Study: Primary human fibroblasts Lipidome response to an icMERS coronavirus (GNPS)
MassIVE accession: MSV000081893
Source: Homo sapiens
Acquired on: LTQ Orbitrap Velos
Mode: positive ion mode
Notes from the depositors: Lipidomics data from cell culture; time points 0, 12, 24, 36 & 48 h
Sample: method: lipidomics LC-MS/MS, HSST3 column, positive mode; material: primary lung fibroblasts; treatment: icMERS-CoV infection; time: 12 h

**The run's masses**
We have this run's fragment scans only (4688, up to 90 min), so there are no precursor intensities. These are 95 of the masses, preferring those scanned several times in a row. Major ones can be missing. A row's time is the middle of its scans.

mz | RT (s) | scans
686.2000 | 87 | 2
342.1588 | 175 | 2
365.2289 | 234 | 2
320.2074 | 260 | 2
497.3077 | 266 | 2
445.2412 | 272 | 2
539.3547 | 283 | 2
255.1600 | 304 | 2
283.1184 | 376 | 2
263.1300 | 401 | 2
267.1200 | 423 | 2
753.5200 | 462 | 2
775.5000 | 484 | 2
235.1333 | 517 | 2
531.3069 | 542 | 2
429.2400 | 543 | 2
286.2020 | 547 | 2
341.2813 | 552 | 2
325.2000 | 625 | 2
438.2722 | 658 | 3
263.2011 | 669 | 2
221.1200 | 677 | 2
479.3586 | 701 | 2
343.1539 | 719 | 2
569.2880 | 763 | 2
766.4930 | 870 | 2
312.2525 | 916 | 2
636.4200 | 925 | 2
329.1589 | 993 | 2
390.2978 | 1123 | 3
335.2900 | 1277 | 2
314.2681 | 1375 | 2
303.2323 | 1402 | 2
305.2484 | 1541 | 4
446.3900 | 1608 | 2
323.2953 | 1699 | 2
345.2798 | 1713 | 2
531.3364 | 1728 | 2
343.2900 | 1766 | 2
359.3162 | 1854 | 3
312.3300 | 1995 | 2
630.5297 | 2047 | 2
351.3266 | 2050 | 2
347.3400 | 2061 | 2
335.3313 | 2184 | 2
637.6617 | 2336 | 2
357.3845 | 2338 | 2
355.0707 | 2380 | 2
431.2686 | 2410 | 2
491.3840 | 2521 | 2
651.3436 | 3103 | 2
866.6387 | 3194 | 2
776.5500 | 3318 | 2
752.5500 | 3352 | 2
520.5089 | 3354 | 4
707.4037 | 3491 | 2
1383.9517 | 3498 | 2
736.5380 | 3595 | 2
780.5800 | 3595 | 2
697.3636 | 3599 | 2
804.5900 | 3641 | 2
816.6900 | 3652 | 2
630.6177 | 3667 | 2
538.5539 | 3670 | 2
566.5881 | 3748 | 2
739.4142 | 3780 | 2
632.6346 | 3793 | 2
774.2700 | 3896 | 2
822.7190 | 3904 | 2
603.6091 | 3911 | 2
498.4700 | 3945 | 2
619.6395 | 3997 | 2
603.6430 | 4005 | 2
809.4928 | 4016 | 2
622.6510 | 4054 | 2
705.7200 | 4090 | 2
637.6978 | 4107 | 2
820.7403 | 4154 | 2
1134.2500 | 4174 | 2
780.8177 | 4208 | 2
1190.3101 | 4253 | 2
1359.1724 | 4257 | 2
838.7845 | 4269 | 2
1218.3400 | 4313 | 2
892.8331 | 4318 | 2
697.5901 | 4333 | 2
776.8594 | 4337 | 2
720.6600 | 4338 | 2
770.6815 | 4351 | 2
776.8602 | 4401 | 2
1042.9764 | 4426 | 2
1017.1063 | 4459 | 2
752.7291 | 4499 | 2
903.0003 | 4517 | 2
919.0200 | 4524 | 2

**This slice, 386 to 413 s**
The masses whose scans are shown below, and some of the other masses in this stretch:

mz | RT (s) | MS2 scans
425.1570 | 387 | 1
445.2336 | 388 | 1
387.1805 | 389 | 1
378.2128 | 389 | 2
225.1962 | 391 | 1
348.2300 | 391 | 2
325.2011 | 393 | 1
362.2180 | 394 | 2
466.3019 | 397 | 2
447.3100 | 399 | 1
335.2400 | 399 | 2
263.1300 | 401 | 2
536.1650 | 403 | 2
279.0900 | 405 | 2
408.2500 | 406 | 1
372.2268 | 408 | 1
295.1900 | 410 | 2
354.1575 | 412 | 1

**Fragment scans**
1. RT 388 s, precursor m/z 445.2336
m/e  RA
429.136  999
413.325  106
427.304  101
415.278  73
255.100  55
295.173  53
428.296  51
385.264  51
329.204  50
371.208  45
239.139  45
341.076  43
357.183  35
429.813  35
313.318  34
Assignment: Ion formula probably C24H33N2O6+. This ion alone may not settle the call. Much of the strong signal is not assigned to this ion.

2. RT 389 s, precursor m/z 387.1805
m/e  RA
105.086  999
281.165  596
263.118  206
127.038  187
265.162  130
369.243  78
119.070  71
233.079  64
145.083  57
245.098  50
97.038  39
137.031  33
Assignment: Ion formula probably C22H27O6+. This scan alone may not settle the call. Much of the strong signal is not assigned to this ion.

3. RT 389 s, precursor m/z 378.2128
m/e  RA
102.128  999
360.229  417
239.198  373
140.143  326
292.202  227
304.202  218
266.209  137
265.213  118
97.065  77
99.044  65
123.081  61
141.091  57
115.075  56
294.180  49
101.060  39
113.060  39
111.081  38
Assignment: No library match. Formula: undetermined. Fragments with one fitting formula: 140.143 C9H18N+, 102.128 C6H16N+.

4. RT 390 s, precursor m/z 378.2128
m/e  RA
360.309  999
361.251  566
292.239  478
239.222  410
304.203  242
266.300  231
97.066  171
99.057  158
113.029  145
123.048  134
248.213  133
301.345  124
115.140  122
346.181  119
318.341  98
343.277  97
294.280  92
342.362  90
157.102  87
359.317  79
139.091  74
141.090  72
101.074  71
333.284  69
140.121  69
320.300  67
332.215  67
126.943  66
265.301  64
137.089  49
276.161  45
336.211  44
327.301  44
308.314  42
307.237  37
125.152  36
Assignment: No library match. Formula: undetermined. Fragments with one fitting formula: 157.102 C12H13+, 99.057 C4H7N2O+, 97.066 C6H9O+.

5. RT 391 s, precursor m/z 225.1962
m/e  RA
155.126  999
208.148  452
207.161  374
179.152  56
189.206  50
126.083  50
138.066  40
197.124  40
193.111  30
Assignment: Composition C13H25N2O+; not identified further. This scan alone may not settle the call. Much of the strong signal is not assigned to this ion.

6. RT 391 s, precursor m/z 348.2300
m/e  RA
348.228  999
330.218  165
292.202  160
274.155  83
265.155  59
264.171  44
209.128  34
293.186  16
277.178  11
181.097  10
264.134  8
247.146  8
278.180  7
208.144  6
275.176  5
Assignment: Ion formula probably C19H30N3O3+. This scan alone may not settle the call.

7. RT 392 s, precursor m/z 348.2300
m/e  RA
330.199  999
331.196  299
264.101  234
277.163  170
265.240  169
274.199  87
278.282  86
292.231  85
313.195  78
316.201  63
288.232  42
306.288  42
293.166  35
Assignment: Ion formula probably C19H30N3O3+. This scan alone may not settle the call.

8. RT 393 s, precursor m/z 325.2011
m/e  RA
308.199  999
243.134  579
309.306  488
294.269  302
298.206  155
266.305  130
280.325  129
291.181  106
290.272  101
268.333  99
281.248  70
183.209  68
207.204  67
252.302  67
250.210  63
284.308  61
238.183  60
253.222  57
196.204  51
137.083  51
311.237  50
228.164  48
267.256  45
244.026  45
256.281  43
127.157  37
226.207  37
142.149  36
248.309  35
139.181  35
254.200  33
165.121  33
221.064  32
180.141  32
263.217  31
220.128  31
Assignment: Ion formula probably C18H29O5+. This scan alone may not settle the call. Much of the strong signal is not assigned to this ion.

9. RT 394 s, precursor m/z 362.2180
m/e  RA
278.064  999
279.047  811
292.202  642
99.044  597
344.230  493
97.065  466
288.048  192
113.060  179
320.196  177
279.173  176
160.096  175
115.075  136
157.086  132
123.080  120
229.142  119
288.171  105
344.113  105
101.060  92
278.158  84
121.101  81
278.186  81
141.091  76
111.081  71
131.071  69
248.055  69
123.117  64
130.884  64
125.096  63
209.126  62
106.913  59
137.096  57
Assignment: Ion formula probably C17H32NO7+. This scan alone may not settle the call.

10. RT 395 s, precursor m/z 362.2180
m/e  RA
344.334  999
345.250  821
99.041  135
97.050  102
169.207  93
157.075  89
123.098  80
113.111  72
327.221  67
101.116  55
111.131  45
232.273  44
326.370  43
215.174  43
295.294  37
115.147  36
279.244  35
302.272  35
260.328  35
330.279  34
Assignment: Ion formula probably C17H32NO7+. This scan alone may not settle the call. Much of the strong signal is not assigned to this ion.

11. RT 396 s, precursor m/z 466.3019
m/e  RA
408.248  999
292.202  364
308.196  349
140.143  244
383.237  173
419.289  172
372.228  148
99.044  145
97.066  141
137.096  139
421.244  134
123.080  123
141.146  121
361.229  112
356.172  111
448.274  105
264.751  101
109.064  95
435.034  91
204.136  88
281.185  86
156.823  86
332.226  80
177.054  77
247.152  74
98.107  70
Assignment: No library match. Formula: undetermined. Neutral losses: C2H7N to 421.244. Fragments with one fitting formula: 140.143 C9H18N+.

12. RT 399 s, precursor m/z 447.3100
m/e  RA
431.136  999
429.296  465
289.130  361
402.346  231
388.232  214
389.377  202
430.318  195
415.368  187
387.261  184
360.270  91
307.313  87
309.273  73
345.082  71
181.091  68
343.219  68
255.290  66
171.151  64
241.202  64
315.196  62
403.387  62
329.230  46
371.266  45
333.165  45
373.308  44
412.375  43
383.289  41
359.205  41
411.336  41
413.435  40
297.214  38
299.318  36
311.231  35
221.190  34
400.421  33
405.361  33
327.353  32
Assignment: Fragment formulas: 373.308 C25H41O2+, 315.196 C20H27O3+. Ion formula probably C27H43O5+. Much of the strong signal is not assigned to this ion.

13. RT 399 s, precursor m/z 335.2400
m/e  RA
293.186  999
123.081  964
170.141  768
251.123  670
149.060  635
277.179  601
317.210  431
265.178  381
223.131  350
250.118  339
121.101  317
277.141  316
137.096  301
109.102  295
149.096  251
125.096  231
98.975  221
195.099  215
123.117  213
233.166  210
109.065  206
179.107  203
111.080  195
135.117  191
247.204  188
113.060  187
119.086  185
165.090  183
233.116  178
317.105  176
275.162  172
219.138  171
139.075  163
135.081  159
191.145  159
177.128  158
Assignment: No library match. Formula: undetermined. Fragments with one fitting formula: 135.117 C10H15+, 121.101 C9H13+, 119.086 C9H11+, 109.102 C8H13+.

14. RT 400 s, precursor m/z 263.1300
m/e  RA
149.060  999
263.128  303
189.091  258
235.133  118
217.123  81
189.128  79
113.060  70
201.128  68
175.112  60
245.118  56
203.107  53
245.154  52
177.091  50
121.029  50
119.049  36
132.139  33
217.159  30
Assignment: Assigned product ions: 189.091 C12H13O2+, 149.060 C9H9O2+. Likely formula C15H18O4 ([M+H]+, ion C15H19O4+).

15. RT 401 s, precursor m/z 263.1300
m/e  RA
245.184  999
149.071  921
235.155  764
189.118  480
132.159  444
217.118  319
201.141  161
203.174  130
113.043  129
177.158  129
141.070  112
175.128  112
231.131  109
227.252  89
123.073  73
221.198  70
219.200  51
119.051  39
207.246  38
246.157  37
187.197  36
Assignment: Ion formula probably C15H19O4+. This scan alone may not settle the call. Much of the strong signal is not assigned to this ion.

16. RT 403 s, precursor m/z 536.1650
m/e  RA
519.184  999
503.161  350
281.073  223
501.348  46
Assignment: Likely siloxane background ion. This scan alone may not settle the call.

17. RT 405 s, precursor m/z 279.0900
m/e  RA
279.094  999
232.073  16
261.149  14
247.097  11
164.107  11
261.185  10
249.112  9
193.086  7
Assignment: Probably not a sample metabolite as such: calcium adduct ion, CaC10H22NO3Cl+.

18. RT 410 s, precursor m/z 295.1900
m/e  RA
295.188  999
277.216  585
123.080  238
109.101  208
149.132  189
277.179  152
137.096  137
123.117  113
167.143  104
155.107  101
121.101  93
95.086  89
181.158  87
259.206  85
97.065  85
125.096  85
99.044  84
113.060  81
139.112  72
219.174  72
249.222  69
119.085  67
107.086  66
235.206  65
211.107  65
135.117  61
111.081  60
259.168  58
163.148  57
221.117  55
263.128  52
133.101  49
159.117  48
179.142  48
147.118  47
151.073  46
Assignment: Peaks explained: 277.179 C17H25O3+, 149.132 C11H17+, 123.080 C8H11O+, 109.101 C8H13+. Composition C17H27O4+; not identified further.

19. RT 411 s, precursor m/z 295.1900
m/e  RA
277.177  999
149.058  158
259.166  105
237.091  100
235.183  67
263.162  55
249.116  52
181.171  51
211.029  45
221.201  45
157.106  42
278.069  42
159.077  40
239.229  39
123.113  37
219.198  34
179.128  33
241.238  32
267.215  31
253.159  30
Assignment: Composition C17H27O4+; not identified further. This scan alone may not settle the call.

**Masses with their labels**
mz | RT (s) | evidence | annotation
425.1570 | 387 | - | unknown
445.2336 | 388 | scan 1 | tentatively C24H33N2O6+ (the spectrum may be mixed)
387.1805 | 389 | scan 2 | tentatively C22H27O6+ (the spectrum may be mixed)
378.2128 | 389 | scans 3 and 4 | unknown
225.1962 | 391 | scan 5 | probably C13H25N2O+ (the spectrum may be mixed)
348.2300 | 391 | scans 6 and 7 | tentatively C19H30N3O3+
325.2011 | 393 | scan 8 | tentatively C18H29O5+ (the spectrum may be mixed)
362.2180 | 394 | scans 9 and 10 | tentatively C17H32NO7+
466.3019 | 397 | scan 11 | unknown
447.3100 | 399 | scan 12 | tentatively C27H43O5+ (the spectrum may be mixed)
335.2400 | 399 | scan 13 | unknown
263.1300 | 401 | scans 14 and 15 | probably C15H18O4 [M+H]+
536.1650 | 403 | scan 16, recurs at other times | probably a siloxane background ion (perhaps background, or a peak's tail)
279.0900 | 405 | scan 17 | probably a calcium adduct ion
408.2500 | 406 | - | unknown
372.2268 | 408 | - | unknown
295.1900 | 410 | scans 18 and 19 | C17H27O4+
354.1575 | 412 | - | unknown